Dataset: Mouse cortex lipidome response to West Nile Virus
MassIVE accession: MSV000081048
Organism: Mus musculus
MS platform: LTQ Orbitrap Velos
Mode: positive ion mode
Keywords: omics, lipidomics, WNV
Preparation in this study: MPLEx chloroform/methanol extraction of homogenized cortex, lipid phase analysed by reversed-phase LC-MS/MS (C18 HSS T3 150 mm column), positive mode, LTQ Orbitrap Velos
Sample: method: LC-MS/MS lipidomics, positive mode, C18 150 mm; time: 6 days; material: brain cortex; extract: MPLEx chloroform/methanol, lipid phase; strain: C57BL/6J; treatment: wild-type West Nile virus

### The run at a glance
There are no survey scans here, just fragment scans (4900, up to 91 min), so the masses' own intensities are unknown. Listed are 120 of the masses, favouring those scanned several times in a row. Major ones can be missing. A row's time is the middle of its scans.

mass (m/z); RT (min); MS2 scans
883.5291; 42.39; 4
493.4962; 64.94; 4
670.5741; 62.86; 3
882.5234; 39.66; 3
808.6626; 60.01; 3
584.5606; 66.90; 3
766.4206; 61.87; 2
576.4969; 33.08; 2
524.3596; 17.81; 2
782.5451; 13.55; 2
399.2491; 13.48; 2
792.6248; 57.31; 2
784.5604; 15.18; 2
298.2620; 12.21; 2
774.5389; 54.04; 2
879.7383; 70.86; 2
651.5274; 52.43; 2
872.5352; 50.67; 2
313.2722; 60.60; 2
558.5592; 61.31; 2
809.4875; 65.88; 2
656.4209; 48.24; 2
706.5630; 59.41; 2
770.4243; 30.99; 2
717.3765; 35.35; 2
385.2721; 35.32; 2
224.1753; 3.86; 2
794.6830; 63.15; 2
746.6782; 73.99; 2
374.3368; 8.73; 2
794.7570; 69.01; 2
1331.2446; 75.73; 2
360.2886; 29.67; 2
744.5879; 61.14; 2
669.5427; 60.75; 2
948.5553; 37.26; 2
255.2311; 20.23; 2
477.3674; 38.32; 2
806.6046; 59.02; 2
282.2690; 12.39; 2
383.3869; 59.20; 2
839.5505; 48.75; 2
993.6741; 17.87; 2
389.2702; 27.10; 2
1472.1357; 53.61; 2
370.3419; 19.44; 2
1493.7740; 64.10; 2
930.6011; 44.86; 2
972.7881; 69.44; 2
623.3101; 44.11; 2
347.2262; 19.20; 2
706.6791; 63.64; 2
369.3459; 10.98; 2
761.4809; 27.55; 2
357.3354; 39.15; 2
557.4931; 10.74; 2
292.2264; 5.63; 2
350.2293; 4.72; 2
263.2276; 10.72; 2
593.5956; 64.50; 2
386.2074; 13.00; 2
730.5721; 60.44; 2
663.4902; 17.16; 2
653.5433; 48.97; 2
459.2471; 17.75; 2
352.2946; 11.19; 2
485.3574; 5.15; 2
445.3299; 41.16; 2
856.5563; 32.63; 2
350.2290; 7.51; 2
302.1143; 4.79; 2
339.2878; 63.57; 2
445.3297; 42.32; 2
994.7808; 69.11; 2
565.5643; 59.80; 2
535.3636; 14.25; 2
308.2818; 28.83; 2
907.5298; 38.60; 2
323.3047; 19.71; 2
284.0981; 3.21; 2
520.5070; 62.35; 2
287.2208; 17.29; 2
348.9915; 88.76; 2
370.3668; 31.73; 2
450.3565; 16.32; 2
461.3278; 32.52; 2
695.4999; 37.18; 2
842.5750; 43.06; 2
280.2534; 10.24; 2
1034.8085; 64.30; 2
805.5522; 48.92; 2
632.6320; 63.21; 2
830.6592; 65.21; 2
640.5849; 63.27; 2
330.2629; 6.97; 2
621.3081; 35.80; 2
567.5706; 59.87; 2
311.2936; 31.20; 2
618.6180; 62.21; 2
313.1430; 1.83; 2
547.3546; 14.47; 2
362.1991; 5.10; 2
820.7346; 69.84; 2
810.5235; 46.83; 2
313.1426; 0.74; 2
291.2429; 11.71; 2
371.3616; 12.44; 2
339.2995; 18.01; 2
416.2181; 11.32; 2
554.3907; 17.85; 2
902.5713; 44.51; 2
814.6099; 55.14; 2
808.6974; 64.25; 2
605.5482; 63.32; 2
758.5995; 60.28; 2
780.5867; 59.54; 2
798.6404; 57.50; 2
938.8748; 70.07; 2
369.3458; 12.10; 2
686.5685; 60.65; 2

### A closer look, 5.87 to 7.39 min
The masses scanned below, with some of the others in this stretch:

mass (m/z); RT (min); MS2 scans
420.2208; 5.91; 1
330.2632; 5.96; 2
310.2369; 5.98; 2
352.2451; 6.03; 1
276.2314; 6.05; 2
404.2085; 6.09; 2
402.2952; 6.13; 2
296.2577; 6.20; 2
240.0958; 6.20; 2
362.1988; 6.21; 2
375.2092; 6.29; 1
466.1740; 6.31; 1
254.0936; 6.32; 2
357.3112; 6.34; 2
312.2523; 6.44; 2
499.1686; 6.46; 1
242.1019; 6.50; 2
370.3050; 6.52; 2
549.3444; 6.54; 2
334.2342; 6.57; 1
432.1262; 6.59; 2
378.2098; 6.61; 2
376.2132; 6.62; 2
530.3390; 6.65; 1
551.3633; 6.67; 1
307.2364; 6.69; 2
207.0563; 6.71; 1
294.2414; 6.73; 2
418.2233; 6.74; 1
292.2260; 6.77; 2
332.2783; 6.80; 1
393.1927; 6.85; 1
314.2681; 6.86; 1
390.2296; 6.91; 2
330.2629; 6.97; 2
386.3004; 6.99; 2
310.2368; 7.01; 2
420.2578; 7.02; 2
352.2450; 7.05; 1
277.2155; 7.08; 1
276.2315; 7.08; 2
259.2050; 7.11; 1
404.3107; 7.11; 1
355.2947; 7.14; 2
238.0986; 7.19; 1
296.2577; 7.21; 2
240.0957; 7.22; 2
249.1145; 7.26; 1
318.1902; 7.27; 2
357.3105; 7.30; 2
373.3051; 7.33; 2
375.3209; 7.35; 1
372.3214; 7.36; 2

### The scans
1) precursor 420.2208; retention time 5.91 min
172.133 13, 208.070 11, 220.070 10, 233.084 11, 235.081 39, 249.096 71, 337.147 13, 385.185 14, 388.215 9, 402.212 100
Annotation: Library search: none. No formula scored well. Precursor loses H2O to 402.212, H2O + NH3 to 385.185. Low-mass fragments fit 172.133 C9H18NO2+.

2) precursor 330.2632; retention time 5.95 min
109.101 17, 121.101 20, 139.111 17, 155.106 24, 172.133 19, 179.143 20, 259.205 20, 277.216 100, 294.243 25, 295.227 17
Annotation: The ion is C18H36NO4+. Estimated probability 0.99.
Peak formulas, by exact mass: m/z 295.227 C18H31O3+ (H2O + NH3 lost); m/z 294.243 C18H32NO2+ (2 H2O lost); m/z 277.216 C18H29O2+ (2 H2O + NH3 lost); m/z 259.205 C18H27O+; m/z 179.143 C12H19O+; m/z 172.133 C9H18NO2+ (C9H18O2 lost); m/z 155.106 C9H15O2+ (C9H21NO2 lost); m/z 139.111 C9H15O+ (C9H21NO3 lost); m/z 121.101 C9H13+; m/z 109.101 C8H13+

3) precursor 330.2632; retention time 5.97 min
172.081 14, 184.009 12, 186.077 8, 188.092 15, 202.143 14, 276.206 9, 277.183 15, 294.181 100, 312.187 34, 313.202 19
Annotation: Best ion formula, uncertain: C18H36NO4+. Much of the strong signal is not assigned to this ion.

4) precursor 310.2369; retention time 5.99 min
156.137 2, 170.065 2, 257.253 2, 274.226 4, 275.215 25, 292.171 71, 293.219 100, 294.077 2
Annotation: The ion is C18H32NO3+. This scan alone may not settle the call. Much of the strong signal is not assigned to this ion.

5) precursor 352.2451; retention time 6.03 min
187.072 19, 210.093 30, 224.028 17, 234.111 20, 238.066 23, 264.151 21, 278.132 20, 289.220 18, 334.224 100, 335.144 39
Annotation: The ion is C18H35NNaO4+. This ion alone may not settle the call.

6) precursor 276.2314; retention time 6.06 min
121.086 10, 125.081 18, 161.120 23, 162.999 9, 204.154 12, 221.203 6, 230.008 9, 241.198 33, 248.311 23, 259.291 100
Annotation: The ion is C18H30NO+. This scan alone may not settle the call. Much of the strong signal is not assigned to this ion.

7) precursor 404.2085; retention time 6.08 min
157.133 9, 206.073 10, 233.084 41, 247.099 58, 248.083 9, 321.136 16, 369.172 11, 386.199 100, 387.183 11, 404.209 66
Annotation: C22H31ClN3O2+; most likely C22H30ClN3O2 as [M+H]+. No structure assigned. Estimated probability 0.83.
Peak formulas, by exact mass: m/z 404.209 precursor; m/z 387.183 C22H28ClN2O2+ (NH3 lost); m/z 386.199 C22H29ClN3O+ (H2O lost); m/z 369.172 C22H26ClN2O+ (H2O + NH3 lost); m/z 321.136 C17H22ClN2O2+ (C5H9N lost); m/z 248.083 C14H15ClNO+ (C8H16N2O lost); m/z 247.099 C14H16ClN2+ (C8H15NO2 lost); m/z 233.084 C13H14ClN2+ (C9H17NO2 lost); m/z 206.073 C12H13ClN+ (C10H18N2O2 lost); m/z 157.133 C8H17N2O+

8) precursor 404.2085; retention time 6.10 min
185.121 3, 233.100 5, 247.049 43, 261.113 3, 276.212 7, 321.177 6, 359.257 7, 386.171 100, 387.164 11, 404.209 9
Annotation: The ion is C22H31ClN3O2+. This scan alone may not settle the call. Much of the strong signal is not assigned to this ion.

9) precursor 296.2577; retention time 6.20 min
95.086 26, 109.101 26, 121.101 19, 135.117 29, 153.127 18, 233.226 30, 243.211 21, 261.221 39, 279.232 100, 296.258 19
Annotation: The ion is C18H34NO2+. Estimated probability 1.00.
Peak formulas, by exact mass: m/z 296.258 precursor; m/z 279.232 C18H31O2+ (NH3 lost); m/z 261.221 C18H29O+ (H2O + NH3 lost); m/z 243.211 C18H27+ (2 H2O + NH3 lost); m/z 233.226 C17H29+ (CH5NO2 lost); m/z 153.127 C10H17O+ (C8H17NO lost); m/z 135.117 C10H15+ (C8H19NO2 lost); m/z 121.101 C9H13+ (C9H21NO2 lost); m/z 109.101 C8H13+ (C10H21NO2 lost); m/z 95.086 C7H11+

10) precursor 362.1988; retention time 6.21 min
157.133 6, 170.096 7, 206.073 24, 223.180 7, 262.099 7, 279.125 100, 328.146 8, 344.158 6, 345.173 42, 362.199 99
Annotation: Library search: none. Tentative formulas, best first: C20H29ClN3O+ 0.52. Top candidate: [M+H]+ of C20H28ClN3O. If C20H29ClN3O+: peaks explained: 345.173 C20H26ClN2O+, 279.125 C15H20ClN2O+, 262.099 C15H17ClNO+, 223.180 C13H23N2O+, 206.073 C12H13ClN+, 170.096 C12H12N+, 157.133 C8H17N2O+. Precursor loses NH3 to 345.173.

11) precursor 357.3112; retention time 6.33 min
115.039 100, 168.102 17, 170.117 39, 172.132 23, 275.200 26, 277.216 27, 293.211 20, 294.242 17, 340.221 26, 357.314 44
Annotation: Best ion formula, uncertain: C20H41N2O3+. Estimated probability 0.72.
Peak formulas, by exact mass: m/z 357.314 precursor; m/z 294.242 C18H32NO2+; m/z 172.132 C9H18NO2+ (C11H23NO lost); m/z 170.117 C9H16NO2+ (C11H25NO lost); m/z 168.102 C9H14NO2+; m/z 115.039 C5H7O3+

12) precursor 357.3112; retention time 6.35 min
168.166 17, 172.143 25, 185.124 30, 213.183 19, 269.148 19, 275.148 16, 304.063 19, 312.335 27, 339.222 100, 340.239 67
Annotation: Best ion formula, uncertain: C20H41N2O3+. This scan alone may not settle the call. Much of the strong signal is not assigned to this ion.

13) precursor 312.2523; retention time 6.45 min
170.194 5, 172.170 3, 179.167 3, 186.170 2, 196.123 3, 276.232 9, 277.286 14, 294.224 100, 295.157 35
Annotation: The ion is C18H34NO3+. This scan alone may not settle the call. Much of the strong signal is not assigned to this ion.

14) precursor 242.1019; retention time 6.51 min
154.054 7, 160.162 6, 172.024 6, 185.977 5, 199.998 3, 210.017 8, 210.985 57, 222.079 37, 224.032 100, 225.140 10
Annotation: Best ion formula, uncertain: C11H16NO5+. This scan alone may not settle the call. Much of the strong signal is not assigned to this ion.

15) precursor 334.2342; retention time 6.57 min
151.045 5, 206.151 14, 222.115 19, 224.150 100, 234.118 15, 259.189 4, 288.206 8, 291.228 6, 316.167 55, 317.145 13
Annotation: The ion is C18H33NNaO3+. This ion alone may not settle the call.

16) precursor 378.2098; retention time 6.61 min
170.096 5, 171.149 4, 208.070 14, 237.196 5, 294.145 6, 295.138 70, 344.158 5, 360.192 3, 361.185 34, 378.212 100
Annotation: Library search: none. Tentative formulas, best first: C16H29N5NaO4+ 0.37. Precursor loses NH3 to 361.185. Low-mass fragments fit 171.149 C9H19N2O+, 170.096 C12H12N+.

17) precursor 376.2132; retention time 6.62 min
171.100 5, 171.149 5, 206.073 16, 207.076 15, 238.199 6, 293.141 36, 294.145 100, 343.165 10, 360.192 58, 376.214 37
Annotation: Best ion formula, uncertain: C21H31ClN3O+. This scan alone may not settle the call. Much of the strong signal is not assigned to this ion.

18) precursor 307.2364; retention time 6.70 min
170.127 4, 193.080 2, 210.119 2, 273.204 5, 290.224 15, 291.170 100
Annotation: Best ion formula, uncertain: C18H31N2O2+. Much of the strong signal is not assigned to this ion.

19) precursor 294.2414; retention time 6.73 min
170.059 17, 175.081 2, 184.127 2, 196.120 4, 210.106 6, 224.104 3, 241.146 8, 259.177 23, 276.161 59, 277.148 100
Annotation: The ion is C18H32NO2+. This scan alone may not settle the call. Much of the strong signal is not assigned to this ion.

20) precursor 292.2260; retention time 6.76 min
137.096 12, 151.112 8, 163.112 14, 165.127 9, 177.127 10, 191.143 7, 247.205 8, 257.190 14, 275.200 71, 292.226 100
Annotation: The ion is C18H30NO2+. Estimated probability 1.00.
Peak formulas, by exact mass: m/z 292.226 precursor; m/z 275.200 C18H27O2+ (NH3 lost); m/z 257.190 C18H25O+ (H2O + NH3 lost); m/z 247.205 C17H27O+ (CH3NO lost); m/z 191.143 C13H19O+ (C5H11NO lost); m/z 177.127 C12H17O+ (C6H13NO lost); m/z 165.127 C11H17O+ (C7H13NO lost); m/z 163.112 C11H15O+ (C7H15NO lost); m/z 151.112 C10H15O+ (C8H15NO lost); m/z 137.096 C9H13O+ (C9H17NO lost)

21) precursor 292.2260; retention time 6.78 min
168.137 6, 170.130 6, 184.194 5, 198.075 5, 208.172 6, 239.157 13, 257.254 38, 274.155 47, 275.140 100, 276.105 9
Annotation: Best ion formula, uncertain: C18H30NO2+. Much of the strong signal is not assigned to this ion.

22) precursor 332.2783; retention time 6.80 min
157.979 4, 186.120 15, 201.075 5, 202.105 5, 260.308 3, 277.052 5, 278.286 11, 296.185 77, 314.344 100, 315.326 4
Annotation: Best ion formula, uncertain: C18H38NO4+. This ion alone may not settle the call. Much of the strong signal is not assigned to this ion.

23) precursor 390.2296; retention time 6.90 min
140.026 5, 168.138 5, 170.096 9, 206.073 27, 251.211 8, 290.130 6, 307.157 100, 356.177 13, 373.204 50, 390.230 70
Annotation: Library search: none. Tentative formulas, best first: C22H33ClN3O+ 0.48. Precursor loses NH3 to 373.204. Low-mass fragments fit 170.096 C12H12N+, 168.138 C10H18NO+.

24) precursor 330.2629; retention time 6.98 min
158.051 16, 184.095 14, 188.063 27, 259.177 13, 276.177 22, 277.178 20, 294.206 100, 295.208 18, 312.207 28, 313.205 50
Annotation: Best ion formula, uncertain: C18H36NO4+. Much of the strong signal is not assigned to this ion.

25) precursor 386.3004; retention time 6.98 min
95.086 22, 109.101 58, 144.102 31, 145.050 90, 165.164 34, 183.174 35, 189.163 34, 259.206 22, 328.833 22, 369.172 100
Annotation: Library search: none. No formula scored well. Low-mass fragments fit 165.164 C12H21+, 145.050 C6H9O4+, 144.102 C7H14NO2+, 109.101 C8H13+, 95.086 C7H11+.

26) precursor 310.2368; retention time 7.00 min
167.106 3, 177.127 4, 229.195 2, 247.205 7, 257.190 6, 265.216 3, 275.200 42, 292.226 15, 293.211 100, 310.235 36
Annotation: The ion is C18H32NO3+. Estimated probability 0.99.
Peak formulas, by exact mass: m/z 310.235 precursor; m/z 293.211 C18H29O3+ (NH3 lost); m/z 292.226 C18H30NO2+ (H2O lost); m/z 275.200 C18H27O2+ (H2O + NH3 lost); m/z 257.190 C18H25O+ (2 H2O + NH3 lost); m/z 247.205 C17H27O+ (CH5NO2 lost)

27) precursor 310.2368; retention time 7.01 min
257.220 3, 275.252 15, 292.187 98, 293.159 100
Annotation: The ion is C18H32NO3+. This scan alone may not settle the call. Much of the strong signal is not assigned to this ion.

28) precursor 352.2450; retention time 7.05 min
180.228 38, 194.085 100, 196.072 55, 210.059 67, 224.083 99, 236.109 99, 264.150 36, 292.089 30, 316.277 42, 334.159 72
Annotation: The ion is C18H35NNaO4+. This ion alone may not settle the call. Much of the strong signal is not assigned to this ion.

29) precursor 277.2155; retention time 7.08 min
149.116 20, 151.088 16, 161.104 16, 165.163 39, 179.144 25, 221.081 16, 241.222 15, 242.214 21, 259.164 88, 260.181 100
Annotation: Best ion formula, uncertain: C18H29O2+. Much of the strong signal is not assigned to this ion.

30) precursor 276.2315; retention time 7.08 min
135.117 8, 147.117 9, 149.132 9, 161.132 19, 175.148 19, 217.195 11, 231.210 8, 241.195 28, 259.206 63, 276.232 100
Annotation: The ion is C18H30NO+. Estimated probability 0.98.
Peak formulas, by exact mass: m/z 276.232 precursor; m/z 259.206 C18H27O+ (NH3 lost); m/z 241.195 C18H25+ (H2O + NH3 lost); m/z 231.210 C17H27+ (CH3NO lost); m/z 217.195 C16H25+ (C2H5NO lost); m/z 175.148 C13H19+ (C5H11NO lost); m/z 161.132 C12H17+ (C6H13NO lost); m/z 149.132 C11H17+ (C7H13NO lost); m/z 147.117 C11H15+ (C7H15NO lost); m/z 135.117 C10H15+ (C8H15NO lost)

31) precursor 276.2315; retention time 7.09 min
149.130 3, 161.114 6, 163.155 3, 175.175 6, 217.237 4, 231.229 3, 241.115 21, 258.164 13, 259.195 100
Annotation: The ion is C18H30NO+. This scan alone may not settle the call.

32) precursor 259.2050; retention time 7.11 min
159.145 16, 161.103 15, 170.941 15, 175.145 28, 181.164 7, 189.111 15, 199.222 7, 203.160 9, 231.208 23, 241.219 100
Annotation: Best ion formula, uncertain: C18H27O+. This scan alone may not settle the call. Much of the strong signal is not assigned to this ion.

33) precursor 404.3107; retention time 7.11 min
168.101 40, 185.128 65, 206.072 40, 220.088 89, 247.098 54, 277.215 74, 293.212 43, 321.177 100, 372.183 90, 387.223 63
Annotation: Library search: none. No formula scored well.

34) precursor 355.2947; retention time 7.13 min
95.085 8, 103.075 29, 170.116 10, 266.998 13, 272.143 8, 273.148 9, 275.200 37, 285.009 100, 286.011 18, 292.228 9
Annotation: Reads as siloxane background ion. Estimated probability 0.95.

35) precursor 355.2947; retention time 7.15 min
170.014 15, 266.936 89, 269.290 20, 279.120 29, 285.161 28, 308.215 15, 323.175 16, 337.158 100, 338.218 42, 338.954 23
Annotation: Best ion formula, uncertain: C20H39N2O3+. This scan alone may not settle the call.

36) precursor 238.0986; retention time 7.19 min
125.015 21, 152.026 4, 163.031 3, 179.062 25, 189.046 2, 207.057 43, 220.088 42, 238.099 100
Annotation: C13H16ClNO, seen as [M+H]+. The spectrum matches Ketamine, CNC1(c2ccccc2Cl)CCCCC1=O (MSI level 2). Compound class: Benzenoids / Benzene and substituted derivatives.
Peak formulas, by exact mass: m/z 238.099 precursor; m/z 220.088 C13H15ClN+ (H2O lost); m/z 207.057 C12H12ClO+ (CH5N lost); m/z 189.046 C12H10Cl+; m/z 179.062 C11H12Cl+ (C2H5NO lost); m/z 163.031 C10H8Cl+ (C3H9NO lost); m/z 152.026 C8H7ClN+ (C5H10O lost); m/z 125.015 C7H6Cl+ chlorobenzyl

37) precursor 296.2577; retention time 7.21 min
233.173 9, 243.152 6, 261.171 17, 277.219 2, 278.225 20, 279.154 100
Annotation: Best ion formula, uncertain: C18H34NO2+. Much of the strong signal is not assigned to this ion.

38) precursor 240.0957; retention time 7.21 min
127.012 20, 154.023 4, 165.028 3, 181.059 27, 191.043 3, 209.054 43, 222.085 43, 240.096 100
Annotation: Best ion formula, uncertain: C13H17ClNO+. What was isolated is the M+2 isotope of that ion.

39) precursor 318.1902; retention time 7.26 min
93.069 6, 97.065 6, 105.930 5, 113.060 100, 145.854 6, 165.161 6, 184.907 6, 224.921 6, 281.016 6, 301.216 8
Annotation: Best ion formula, uncertain: C15H28NO6+. This scan alone may not settle the call. Estimated probability 0.84.
Peak formulas, by exact mass: m/z 113.060 C6H9O2+; m/z 97.065 C6H9O+; m/z 93.069 C7H9+

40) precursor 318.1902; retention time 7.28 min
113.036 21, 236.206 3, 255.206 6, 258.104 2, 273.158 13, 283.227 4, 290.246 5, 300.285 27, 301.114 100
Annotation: Best ion formula, uncertain: C15H28NO6+. This scan alone may not settle the call. Much of the strong signal is not assigned to this ion.

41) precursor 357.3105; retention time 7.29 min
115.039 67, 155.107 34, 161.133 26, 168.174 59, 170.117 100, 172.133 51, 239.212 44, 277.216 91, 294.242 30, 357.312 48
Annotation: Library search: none. Tentative formulas, best first: C20H41N2O3+ 0.83. Top candidate: [M+H]+ of C20H40N2O3. If C20H41N2O3+: fragments: 294.242 C18H32NO2+, 239.212 C14H27N2O+, 172.133 C9H18NO2+, 170.117 C9H16NO2+, 168.174 C11H22N+, 161.133 C12H17+, 155.107 C9H15O2+, 115.039 C5H7O3+.

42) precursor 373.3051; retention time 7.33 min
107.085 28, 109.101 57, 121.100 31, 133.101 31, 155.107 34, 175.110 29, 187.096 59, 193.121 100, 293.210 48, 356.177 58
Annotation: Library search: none. No formula scored well. Low-mass fragments fit 155.107 C9H15O2+, 133.101 C10H13+, 109.101 C8H13+, 107.085 C8H11+.

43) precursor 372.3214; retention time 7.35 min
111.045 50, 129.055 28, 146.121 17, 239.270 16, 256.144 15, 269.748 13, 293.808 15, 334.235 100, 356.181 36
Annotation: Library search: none. No formula scored well. Low-mass fragments fit 129.055 C6H9O3+, 111.045 C6H7O2+.

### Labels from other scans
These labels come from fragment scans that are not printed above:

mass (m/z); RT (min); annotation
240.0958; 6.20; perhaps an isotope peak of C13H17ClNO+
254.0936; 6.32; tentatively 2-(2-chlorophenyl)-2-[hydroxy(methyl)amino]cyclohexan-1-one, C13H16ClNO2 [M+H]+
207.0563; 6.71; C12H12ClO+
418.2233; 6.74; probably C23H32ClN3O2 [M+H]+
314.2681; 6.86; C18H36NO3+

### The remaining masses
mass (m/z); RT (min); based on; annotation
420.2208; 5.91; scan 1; unassigned
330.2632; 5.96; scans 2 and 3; C18H36NO4+
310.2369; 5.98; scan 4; probably C18H32NO3+ (the spectrum may be mixed)
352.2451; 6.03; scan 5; probably C18H35NNaO4+
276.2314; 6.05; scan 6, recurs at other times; probably C18H30NO+ (the spectrum may be mixed) (perhaps background, or a peak's tail)
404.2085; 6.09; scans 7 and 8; probably C22H30ClN3O2 [M+H]+
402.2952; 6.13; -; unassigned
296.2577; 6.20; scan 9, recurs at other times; C18H34NO2+ (perhaps background, or a peak's tail)
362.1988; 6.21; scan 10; unassigned
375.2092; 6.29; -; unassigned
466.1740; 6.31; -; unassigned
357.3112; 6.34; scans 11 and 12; tentatively C20H41N2O3+
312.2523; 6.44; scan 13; probably C18H34NO3+ (the spectrum may be mixed)
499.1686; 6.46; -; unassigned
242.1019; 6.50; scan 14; tentatively C11H16NO5+ (the spectrum may be mixed)
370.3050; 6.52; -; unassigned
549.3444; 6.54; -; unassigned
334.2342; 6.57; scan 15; probably C18H33NNaO3+
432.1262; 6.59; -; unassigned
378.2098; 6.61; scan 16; unassigned
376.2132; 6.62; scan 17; tentatively C21H31ClN3O+ (the spectrum may be mixed)
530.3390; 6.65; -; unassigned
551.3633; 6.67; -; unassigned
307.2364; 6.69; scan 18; tentatively C18H31N2O2+ (the spectrum may be mixed)
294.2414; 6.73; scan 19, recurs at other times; probably C18H32NO2+ (the spectrum may be mixed) (perhaps background, or a peak's tail)
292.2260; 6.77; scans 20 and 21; C18H30NO2+
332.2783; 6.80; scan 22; tentatively C18H38NO4+ (the spectrum may be mixed)
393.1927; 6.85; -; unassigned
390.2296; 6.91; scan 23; unassigned
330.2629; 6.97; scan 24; tentatively C18H36NO4+ (the spectrum may be mixed)
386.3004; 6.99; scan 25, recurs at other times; unassigned (perhaps background, or a peak's tail)
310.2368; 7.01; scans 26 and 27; C18H32NO3+
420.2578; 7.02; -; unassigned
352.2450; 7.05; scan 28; probably C18H35NNaO4+ (the spectrum may be mixed)
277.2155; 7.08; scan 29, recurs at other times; tentatively C18H29O2+ (the spectrum may be mixed) (perhaps background, or a peak's tail)
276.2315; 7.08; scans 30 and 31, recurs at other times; C18H30NO+ (perhaps background, or a peak's tail)
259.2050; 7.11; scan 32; tentatively C18H27O+ (the spectrum may be mixed)
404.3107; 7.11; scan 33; unassigned
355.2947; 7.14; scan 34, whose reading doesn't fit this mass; unassigned
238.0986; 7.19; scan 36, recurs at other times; putatively Ketamine, C13H16ClNO [M+H]+ (perhaps background, or a peak's tail)
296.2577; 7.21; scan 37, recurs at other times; tentatively C18H34NO2+ (the spectrum may be mixed) (perhaps background, or a peak's tail)
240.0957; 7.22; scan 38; perhaps an isotope peak of C13H17ClNO+
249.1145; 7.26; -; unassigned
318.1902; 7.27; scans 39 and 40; tentatively C15H28NO6+
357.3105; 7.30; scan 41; unassigned
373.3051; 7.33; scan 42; unassigned
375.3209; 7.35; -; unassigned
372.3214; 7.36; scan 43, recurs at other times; unassigned (perhaps background, or a peak's tail)